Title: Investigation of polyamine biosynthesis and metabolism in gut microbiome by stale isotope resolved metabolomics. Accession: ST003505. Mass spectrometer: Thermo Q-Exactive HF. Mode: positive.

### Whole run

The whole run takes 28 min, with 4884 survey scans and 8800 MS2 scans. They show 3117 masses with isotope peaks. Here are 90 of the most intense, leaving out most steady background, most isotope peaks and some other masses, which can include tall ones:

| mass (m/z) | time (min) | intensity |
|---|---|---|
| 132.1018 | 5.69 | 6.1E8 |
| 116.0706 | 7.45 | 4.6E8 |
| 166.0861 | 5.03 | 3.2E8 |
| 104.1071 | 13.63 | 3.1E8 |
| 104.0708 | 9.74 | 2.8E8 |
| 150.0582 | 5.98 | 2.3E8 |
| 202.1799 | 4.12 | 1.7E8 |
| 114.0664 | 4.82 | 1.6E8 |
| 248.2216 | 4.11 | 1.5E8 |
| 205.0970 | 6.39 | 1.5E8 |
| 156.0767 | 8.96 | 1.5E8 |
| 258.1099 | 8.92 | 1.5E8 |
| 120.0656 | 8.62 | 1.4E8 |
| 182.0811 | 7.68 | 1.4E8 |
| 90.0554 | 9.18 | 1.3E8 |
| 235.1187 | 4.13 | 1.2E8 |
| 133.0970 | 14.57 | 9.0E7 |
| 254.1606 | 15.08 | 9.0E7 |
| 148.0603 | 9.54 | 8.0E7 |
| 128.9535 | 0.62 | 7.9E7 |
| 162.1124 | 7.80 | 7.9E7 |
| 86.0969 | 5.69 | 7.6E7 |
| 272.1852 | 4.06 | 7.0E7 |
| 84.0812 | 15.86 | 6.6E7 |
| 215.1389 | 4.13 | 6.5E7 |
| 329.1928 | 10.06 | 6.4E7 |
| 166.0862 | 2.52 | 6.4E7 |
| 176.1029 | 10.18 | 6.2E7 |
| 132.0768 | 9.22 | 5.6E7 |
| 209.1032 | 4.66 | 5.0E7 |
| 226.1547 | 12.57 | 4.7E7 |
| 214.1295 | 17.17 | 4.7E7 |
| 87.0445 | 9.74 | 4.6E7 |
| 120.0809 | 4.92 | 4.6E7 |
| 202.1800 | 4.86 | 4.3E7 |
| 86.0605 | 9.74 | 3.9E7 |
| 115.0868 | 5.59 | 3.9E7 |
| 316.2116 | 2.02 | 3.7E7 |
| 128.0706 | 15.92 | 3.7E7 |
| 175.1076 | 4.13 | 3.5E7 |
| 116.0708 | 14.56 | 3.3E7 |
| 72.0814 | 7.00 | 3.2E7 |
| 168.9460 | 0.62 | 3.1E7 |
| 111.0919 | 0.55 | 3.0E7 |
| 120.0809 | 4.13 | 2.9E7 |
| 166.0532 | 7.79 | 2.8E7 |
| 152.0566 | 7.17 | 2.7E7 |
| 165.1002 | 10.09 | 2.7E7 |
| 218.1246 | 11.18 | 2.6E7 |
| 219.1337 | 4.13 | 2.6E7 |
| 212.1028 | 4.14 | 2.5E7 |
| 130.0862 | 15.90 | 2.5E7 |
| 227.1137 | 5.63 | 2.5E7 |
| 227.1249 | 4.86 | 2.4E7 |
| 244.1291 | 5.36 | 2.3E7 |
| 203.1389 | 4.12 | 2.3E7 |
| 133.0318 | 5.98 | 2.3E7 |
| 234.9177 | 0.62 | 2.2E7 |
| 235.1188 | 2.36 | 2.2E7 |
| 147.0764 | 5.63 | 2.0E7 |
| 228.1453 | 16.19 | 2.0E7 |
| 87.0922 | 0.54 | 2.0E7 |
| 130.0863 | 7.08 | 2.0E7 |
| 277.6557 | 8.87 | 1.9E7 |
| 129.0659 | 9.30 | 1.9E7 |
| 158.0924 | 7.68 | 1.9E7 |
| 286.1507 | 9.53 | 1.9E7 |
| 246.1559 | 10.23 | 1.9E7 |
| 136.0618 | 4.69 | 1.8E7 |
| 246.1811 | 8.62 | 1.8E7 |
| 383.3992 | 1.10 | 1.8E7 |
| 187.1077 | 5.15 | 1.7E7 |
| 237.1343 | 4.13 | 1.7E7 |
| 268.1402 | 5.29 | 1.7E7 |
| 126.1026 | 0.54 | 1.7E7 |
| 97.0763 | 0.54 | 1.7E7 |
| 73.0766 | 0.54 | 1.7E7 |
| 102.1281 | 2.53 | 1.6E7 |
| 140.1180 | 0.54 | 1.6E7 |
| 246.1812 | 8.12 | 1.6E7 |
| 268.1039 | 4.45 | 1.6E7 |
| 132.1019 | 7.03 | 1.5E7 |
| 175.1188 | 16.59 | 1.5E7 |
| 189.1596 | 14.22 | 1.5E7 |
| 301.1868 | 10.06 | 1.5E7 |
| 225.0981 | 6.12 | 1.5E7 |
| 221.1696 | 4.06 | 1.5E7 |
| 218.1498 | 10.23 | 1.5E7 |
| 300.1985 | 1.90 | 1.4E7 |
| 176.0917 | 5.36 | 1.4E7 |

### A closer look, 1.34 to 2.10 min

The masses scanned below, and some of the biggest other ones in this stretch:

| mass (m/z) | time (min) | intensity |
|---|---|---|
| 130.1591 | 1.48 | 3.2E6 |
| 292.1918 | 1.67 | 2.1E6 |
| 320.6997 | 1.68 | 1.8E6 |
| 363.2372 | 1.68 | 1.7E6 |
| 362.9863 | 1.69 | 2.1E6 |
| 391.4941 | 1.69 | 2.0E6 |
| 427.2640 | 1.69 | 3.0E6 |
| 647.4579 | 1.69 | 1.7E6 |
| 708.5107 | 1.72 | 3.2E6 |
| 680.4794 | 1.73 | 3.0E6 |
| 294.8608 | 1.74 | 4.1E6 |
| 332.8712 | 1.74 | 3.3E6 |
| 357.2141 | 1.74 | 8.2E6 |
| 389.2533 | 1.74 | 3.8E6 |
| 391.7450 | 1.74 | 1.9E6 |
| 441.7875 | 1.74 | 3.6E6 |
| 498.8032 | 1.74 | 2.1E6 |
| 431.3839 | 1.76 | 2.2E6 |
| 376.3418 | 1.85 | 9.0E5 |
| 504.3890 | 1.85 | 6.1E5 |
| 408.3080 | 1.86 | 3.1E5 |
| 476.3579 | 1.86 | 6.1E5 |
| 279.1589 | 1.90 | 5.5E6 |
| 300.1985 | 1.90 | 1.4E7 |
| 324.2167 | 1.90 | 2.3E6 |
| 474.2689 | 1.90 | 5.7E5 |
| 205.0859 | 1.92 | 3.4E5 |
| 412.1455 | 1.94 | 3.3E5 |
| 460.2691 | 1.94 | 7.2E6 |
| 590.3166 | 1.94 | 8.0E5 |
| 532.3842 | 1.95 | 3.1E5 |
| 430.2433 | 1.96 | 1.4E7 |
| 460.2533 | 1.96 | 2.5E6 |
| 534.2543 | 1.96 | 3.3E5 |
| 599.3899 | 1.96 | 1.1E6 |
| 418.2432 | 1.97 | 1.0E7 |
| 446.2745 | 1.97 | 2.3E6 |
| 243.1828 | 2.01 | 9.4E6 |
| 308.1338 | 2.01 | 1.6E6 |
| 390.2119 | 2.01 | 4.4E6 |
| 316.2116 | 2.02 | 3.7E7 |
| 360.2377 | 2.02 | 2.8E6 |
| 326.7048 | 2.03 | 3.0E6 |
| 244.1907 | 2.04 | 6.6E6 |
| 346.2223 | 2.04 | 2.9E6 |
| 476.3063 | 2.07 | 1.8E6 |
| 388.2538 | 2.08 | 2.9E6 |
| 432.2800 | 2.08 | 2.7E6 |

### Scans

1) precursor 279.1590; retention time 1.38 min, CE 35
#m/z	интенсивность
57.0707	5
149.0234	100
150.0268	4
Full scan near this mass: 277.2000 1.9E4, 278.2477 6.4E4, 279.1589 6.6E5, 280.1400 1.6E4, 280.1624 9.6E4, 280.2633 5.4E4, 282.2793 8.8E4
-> C16H23O4+; most likely C16H22O4 as [M+H]+. No structure assigned. Class: Benzene and substituted derivatives.
Peak assignments: 149.0234 C8H5O3+; 57.0707 C4H9+

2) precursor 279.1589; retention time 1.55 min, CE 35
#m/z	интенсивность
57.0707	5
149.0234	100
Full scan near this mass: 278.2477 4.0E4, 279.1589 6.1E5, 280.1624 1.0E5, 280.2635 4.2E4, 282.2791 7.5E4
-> C16H23O4+; most likely C16H22O4 as [M+H]+. No structure assigned.
Peak assignments: 149.0234 C8H5O3+; 57.0707 C4H9+

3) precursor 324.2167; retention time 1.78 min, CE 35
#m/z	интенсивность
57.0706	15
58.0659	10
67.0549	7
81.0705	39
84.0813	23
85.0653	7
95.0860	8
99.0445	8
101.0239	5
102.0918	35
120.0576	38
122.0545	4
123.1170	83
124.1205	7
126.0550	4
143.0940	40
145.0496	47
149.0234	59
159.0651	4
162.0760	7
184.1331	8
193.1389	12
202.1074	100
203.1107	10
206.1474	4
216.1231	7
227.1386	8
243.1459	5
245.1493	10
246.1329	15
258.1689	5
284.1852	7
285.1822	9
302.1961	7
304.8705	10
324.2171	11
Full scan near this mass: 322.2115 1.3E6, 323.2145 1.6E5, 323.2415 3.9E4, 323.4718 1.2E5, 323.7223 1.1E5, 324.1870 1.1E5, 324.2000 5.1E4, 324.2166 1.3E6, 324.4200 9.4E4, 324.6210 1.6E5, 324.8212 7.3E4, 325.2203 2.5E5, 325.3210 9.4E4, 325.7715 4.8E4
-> Ion formula probably C18H30NO4+.
Peak assignments: 324.2171 precursor; 216.1231 C10H18NO4+; 202.1074 C9H16NO4+; 184.1331 C10H18NO2+; 162.0760 C6H12NO4+; 159.0651 C7H11O4+; 149.0234 C8H5O3+; 145.0496 C6H9O4+; 123.1170 C9H15+; 120.0576 C8H8O+•; 102.0918 C5H12NO+; 101.0239 C4H5O3+; 99.0445 C5H7O2+; 95.0860 C7H11+; 85.0653 C5H9O+; 84.0813 C5H10N+; 81.0705 C6H9+; 67.0549 C5H7+; 58.0659 C3H8N+; 57.0706 C4H9+

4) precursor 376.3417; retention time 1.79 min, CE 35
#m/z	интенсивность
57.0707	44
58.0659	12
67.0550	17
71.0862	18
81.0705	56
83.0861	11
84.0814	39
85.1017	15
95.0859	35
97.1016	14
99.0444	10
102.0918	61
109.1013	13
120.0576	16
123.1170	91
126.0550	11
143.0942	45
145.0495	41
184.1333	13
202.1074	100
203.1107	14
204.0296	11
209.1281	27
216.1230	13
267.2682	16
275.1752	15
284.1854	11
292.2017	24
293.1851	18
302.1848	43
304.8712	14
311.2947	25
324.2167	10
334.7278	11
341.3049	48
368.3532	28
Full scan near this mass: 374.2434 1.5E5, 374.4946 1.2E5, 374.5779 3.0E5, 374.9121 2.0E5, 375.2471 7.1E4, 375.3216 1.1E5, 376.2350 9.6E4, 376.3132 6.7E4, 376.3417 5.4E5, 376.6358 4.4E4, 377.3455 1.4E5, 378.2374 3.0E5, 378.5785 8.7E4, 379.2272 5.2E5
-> The ion is C21H46NO4+.
Peak assignments: 341.3049 C21H41O3+; 311.2947 C20H39O2+; 267.2682 C18H35O+; 184.1333 C10H18NO2+; 123.1170 C9H15+; 109.1013 C8H13+; 99.0444 C5H7O2+; 97.1016 C7H13+; 95.0859 C7H11+; 85.1017 C6H13+; 83.0861 C6H11+; 81.0705 C6H9+; 71.0862 C5H11+; 67.0550 C5H7+; 57.0707 C4H9+

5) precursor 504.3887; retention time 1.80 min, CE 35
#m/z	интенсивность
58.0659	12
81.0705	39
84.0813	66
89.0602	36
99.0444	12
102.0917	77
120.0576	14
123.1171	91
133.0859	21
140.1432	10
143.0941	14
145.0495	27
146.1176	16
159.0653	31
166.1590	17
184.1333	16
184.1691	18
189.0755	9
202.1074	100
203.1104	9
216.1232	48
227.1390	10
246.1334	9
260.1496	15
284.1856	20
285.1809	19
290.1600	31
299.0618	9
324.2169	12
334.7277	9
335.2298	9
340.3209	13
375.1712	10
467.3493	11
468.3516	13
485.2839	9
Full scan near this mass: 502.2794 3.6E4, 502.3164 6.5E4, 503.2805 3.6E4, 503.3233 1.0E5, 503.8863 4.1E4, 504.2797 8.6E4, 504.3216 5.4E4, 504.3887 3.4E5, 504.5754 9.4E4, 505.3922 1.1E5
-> Ion formula probably C27H54NO7+.
Peak assignments: 340.3209 C21H42NO2+; 290.1600 C13H24NO6+; 260.1496 C12H22NO5+; 246.1334 C11H20NO5+; 216.1232 C10H18NO4+; 202.1074 C9H16NO4+; 189.0755 C8H13O5+; 184.1691 C11H22NO+; 184.1333 C10H18NO2+; 166.1590 C11H20N+; 159.0653 C7H11O4+; 146.1176 C7H16NO2+; 145.0495 C6H9O4+; 140.1432 C9H18N+; 123.1171 C9H15+; 120.0576 C8H8O+•; 102.0917 C5H12NO+; 99.0444 C5H7O2+; 84.0813 C5H10N+; 81.0705 C6H9+; 58.0659 C3H8N+

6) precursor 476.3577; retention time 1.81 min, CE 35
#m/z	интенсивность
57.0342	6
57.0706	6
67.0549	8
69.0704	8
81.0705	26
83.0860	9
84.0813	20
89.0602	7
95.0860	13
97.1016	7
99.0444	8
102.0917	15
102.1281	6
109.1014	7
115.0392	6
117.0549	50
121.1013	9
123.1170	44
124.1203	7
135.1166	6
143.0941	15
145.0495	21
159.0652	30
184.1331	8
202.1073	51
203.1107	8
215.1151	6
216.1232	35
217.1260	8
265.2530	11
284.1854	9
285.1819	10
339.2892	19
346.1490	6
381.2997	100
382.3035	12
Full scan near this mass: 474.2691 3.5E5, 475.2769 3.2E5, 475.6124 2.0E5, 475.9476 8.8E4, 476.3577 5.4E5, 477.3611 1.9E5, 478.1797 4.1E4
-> The ion is C25H50NO7+.
Peak assignments: 381.2997 C23H41O4+; 339.2892 C21H39O3+; 265.2530 C18H33O+; 216.1232 C10H18NO4+; 202.1073 C9H16NO4+; 184.1331 C10H18NO2+; 159.0652 C7H11O4+; 145.0495 C6H9O4+; 135.1166 C10H15+; 123.1170 C9H15+; 121.1013 C9H13+; 117.0549 C5H9O3+; 115.0392 C5H7O3+; 109.1014 C8H13+; 99.0444 C5H7O2+; 97.1016 C7H13+; 95.0860 C7H11+; 83.0860 C6H11+; 81.0705 C6H9+; 69.0704 C5H9+; 67.0549 C5H7+; 57.0706 C4H9+; 57.0342 C3H5O+

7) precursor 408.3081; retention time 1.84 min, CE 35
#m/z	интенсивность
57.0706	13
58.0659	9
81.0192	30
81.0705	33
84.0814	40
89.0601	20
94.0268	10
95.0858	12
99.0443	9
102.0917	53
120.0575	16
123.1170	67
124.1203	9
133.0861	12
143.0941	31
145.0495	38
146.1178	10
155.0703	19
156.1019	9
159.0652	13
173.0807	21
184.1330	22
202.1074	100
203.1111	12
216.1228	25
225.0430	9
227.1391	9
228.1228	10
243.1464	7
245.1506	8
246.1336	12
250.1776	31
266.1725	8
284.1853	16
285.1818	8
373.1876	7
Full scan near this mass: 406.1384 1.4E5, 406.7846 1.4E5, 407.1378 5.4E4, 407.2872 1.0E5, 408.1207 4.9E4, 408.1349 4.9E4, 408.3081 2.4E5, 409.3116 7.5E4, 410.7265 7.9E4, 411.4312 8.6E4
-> By mass alone: 156.1019 C8H14NO2+, 155.0703 C8H11O3+, 146.1178 C7H16NO2+, 133.0861 C6H13O3+, 123.1170 C9H15+, 102.0917 C5H12NO+, 99.0443 C5H7O2+, 95.0858 C7H11+, 89.0601 C4H9O2+, 84.0814 C5H10N+, 81.0705 C6H9+. No confident formula. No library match.

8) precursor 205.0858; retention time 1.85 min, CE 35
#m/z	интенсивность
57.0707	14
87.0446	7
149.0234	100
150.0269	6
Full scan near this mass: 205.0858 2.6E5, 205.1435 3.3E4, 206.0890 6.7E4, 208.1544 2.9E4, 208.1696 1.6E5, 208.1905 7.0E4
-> Tentatively Monobutyl phthalate, CCCCOC(=O)c1ccccc1C(=O)O (C12H14O4, [M+H-H2O]+).
Structure candidates for C12H14O4 [M+H-H2O]+, most likely first: Monobutyl phthalate, CCCCOC(=O)c1ccccc1C(=O)O 0.66; none of these 0.34
Peak assignments: 149.0234 C8H5O3+; 87.0446 C4H7O2+; 57.0707 C4H9+

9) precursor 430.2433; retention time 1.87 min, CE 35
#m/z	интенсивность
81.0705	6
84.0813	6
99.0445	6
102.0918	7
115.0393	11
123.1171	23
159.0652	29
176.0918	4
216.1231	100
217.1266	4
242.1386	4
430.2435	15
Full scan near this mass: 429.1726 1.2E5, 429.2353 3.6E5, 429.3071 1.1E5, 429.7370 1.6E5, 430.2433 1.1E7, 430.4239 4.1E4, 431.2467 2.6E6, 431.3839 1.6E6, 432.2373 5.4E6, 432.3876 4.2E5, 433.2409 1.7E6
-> Likely COC(=O)CCC(=O)OCCN1C(C)(C)CC(OC(=O)CCC(=O)OC)CC1(C)C (C21H35NO8, [M+H]+). Class: Carboxylic acids and derivatives.
Structure candidates for C21H35NO8 [M+H]+, most likely first: COC(=O)CCC(=O)OCCN1C(C)(C)CC(OC(=O)CCC(=O)OC)CC1(C)C 0.78; none of these 0.22
Peak assignments: 430.2435 precursor; 242.1386 C12H20NO4+; 216.1231 C10H18NO4+; 159.0652 C7H11O4+; 123.1171 C9H15+; 115.0393 C5H7O3+; 102.0918 C5H12NO+; 99.0445 C5H7O2+; 84.0813 C5H10N+ tetrahydropyridinium (piperidine type); 81.0705 C6H9+

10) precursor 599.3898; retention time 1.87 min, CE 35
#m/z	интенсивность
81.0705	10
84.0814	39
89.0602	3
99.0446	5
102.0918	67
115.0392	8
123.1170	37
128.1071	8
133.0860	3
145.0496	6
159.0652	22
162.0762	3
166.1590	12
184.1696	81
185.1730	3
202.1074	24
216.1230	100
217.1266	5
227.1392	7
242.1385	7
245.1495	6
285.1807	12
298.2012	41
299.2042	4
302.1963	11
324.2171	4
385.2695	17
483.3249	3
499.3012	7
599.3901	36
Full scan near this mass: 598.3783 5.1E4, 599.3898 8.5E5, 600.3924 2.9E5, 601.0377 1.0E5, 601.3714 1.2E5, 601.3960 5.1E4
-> Ion formula probably C31H55N2O9+.
Peak assignments: 599.3901 precursor; 499.3012 C25H43N2O8+; 385.2695 C20H37N2O5+; 324.2171 C18H30NO4+; 302.1963 C15H28NO5+; 298.2012 C16H28NO4+; 285.1807 C14H25N2O4+; 245.1495 C11H21N2O4+; 242.1385 C12H20NO4+; 227.1392 C11H19N2O3+; 216.1230 C10H18NO4+; 202.1074 C9H16NO4+; 184.1696 C11H22NO+; 166.1590 C11H20N+; 159.0652 C7H11O4+; 145.0496 C6H9O4+; 128.1071 C7H14NO+; 123.1170 C9H15+; 115.0392 C5H7O3+; 102.0918 C5H12NO+; 99.0446 C5H7O2+; 84.0814 C5H10N+; 81.0705 C6H9+

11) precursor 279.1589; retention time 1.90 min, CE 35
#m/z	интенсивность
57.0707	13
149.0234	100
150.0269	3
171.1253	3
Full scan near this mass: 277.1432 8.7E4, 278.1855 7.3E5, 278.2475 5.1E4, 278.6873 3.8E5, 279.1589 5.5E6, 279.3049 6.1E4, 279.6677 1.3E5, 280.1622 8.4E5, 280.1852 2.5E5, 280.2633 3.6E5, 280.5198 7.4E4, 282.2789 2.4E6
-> C16H23O4+; most likely C16H22O4 as [M+H]+. No structure assigned.
Peak assignments: 149.0234 C8H5O3+; 57.0707 C4H9+

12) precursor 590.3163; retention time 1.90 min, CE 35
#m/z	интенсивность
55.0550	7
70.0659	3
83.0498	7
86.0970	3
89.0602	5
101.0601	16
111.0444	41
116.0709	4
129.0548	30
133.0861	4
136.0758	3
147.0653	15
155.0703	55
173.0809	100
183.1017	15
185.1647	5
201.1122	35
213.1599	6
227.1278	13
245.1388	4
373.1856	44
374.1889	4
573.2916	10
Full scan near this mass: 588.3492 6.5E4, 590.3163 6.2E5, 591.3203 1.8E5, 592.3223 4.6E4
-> C28H48NO12+; most likely C28H44O12 as [M+NH4]+. No structure assigned.
Peak assignments: 573.2916 C28H45O12+; 373.1856 C18H29O8+; 245.1388 C12H21O5+; 227.1278 C12H19O4+; 201.1122 C10H17O4+; 183.1017 C10H15O3+; 173.0809 C8H13O4+; 155.0703 C8H11O3+; 147.0653 C6H11O4+; 129.0548 C6H9O3+; 111.0444 C6H7O2+; 101.0601 C5H9O2+; 89.0602 C4H9O2+; 83.0498 C5H7O+; 55.0550 C4H7+

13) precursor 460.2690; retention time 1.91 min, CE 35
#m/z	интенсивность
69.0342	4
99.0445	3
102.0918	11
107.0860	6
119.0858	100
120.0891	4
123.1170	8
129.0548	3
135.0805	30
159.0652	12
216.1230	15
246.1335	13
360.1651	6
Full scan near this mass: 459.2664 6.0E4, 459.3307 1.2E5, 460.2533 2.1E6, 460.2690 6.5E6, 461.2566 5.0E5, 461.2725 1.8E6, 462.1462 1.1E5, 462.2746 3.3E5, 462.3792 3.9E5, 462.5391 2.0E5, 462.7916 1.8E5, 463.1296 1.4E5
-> Ion formula probably C26H38NO6+. A better scan would help confirm this.
Peak assignments: 246.1335 C11H20NO5+; 216.1230 C10H18NO4+; 159.0652 C7H11O4+; 135.0805 C9H11O+; 123.1170 C9H15+; 119.0858 C9H11+; 107.0860 C8H11+; 102.0918 C5H12NO+

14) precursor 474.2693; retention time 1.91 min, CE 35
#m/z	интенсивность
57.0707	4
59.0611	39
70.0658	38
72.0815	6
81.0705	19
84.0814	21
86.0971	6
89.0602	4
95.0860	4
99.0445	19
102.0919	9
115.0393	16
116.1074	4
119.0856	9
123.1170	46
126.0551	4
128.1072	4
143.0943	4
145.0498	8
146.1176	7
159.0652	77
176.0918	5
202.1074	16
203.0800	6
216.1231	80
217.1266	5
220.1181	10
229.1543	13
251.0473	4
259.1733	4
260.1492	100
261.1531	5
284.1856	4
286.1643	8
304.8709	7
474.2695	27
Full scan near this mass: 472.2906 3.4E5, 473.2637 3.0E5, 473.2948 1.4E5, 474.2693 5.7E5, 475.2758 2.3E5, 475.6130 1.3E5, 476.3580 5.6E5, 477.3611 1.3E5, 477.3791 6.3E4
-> Formula candidates: C23H40NO9+, score 0.82. Under C23H40NO9+: assigned ions: 284.1856 C15H26NO4+, 260.1492 C12H22NO5+, 220.1181 C9H18NO5+, 216.1231 C10H18NO4+, 202.1074 C9H16NO4+, 176.0918 C7H14NO4+, 159.0652 C7H11O4+, 145.0498 C6H9O4+, 123.1170 C9H15+, 119.0856 C9H11+, 115.0393 C5H7O3+, 99.0445 C5H7O2+, 81.0705 C6H9+. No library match.

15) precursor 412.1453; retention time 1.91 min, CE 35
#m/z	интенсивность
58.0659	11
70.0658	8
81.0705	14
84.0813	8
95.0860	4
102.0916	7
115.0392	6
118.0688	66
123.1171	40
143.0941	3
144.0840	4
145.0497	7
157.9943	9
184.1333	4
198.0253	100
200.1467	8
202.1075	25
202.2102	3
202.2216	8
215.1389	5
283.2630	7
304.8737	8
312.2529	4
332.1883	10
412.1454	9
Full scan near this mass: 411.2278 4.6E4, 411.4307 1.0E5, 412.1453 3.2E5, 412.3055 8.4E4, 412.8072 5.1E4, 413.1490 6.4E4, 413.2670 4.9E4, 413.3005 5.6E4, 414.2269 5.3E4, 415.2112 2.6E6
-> By mass alone: 145.0497 C6H9O4+, 123.1171 C9H15+, 115.0392 C5H7O3+, 102.0916 C5H12NO+, 84.0813 C5H10N+, 81.0705 C6H9+, 70.0658 C4H8N+. No confident formula. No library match.

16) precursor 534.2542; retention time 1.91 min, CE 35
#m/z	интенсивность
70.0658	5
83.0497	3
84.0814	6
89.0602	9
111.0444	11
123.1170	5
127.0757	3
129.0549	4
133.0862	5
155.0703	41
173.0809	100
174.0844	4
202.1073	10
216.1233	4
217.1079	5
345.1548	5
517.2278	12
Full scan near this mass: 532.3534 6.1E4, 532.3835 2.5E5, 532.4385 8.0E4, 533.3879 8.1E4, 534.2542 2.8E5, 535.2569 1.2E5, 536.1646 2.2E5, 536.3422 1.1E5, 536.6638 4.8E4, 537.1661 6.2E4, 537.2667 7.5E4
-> The ion is C24H40NO12+.
Peak assignments: 517.2278 C24H37O12+; 345.1548 C16H25O8+; 217.1079 C10H17O5+; 216.1233 C10H18NO4+; 202.1073 C9H16NO4+; 173.0809 C8H13O4+; 155.0703 C8H11O3+; 133.0862 C6H13O3+; 129.0549 C6H9O3+; 123.1170 C9H15+; 111.0444 C6H7O2+; 89.0602 C4H9O2+

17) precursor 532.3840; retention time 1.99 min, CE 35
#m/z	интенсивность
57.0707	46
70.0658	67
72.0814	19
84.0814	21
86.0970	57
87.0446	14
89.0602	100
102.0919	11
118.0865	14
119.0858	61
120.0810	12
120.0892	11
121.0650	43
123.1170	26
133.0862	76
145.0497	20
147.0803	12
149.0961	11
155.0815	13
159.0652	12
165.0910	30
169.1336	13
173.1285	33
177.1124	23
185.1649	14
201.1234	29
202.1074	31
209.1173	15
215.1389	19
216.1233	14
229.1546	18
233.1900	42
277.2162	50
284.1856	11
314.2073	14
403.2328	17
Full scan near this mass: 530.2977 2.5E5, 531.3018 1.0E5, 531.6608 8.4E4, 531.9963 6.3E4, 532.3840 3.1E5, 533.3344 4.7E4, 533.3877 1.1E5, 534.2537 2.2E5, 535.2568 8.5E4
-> Ion formula probably C28H54NO8+.
Peak assignments: 403.2328 C20H35O8+; 284.1856 C15H26NO4+; 277.2162 C18H29O2+; 233.1900 C16H25O+; 216.1233 C10H18NO4+; 209.1173 C12H17O3+; 202.1074 C9H16NO4+; 165.0910 C10H13O2+; 159.0652 C7H11O4+; 149.0961 C10H13O+; 147.0803 C10H11O+; 145.0497 C6H9O4+; 123.1170 C9H15+; 121.0650 C8H9O+; 119.0858 C9H11+; 87.0446 C4H7O2+; 57.0707 C4H9+

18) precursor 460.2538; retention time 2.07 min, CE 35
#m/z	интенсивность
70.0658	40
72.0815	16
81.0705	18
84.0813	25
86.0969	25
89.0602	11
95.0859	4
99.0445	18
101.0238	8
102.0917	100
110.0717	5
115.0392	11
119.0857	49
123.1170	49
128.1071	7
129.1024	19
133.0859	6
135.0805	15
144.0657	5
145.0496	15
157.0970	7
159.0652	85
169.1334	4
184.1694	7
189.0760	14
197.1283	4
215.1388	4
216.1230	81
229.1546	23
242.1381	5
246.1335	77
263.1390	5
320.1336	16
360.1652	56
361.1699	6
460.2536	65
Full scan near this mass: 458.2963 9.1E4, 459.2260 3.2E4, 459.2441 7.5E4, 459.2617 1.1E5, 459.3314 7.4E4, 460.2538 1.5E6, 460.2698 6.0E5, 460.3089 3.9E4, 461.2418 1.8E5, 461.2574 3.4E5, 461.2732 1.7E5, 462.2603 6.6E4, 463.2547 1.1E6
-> Level 4: C22H38NO9+.
Peak assignments: 460.2536 precursor; 360.1652 C16H26NO8+; 246.1335 C11H20NO5+; 216.1230 C10H18NO4+; 189.0760 C8H13O5+; 184.1694 C11H22NO+; 159.0652 C7H11O4+; 145.0496 C6H9O4+; 135.0805 C9H11O+; 133.0859 C6H13O3+; 123.1170 C9H15+; 119.0857 C9H11+; 115.0392 C5H7O3+; 101.0238 C4H5O3+; 99.0445 C5H7O2+; 89.0602 C4H9O2+; 81.0705 C6H9+

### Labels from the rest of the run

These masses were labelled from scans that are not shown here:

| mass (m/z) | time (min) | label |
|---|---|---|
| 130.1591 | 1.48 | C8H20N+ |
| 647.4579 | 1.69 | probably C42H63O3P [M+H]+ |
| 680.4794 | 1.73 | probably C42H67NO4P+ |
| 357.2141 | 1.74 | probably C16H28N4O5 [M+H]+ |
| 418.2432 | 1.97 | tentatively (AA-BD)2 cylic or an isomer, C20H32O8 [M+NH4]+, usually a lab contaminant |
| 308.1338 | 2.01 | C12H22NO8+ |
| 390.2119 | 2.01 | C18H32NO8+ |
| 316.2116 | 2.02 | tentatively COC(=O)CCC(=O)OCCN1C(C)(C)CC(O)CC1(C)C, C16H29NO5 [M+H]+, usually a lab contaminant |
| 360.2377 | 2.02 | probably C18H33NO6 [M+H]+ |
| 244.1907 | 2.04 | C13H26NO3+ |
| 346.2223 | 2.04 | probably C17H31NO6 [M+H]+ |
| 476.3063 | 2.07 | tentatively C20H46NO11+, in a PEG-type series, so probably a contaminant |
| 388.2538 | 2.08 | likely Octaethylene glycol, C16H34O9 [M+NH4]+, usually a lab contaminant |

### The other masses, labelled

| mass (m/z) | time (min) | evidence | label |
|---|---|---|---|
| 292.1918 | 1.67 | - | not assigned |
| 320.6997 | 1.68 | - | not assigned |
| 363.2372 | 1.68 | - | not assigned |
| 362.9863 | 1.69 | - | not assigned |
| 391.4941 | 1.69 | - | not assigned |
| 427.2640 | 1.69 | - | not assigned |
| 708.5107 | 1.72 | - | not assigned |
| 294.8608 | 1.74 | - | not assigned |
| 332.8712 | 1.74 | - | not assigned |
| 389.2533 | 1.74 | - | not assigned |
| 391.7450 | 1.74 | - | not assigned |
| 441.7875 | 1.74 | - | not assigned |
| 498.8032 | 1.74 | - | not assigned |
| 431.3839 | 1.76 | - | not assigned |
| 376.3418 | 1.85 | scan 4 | C21H46NO4+ |
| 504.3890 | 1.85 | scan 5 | tentatively C27H54NO7+ |
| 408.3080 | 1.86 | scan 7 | not assigned |
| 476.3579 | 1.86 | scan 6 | C25H50NO7+ |
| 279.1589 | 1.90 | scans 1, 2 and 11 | probably C16H22O4 [M+H]+ |
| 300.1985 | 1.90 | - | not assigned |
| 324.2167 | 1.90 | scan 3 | tentatively C18H30NO4+ |
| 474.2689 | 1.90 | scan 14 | not assigned |
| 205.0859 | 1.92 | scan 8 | tentatively Monobutyl phthalate, C12H14O4 [M+H-H2O]+, usually a lab contaminant |
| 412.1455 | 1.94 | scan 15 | not assigned |
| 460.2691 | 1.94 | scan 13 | tentatively C26H38NO6+ |
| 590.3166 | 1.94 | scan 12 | probably C28H44O12 [M+NH4]+ |
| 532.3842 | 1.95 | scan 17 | tentatively C28H54NO8+ |
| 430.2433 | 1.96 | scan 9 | likely COC(=O)CCC(=O)OCCN1C(C)(C)CC(OC(=O)CCC(=O)OC)CC1(C)C, C21H35NO8 [M+H]+, usually a lab contaminant |
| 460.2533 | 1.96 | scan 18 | C22H38NO9+ |
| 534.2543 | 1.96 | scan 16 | C24H40NO12+ |
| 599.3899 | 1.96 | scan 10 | tentatively C31H55N2O9+ |
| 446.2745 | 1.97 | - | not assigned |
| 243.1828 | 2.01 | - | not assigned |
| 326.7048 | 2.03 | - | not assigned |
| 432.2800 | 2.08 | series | likely a PEG-type polymer or detergent, one of a series 44.026 Da apart in neutral mass |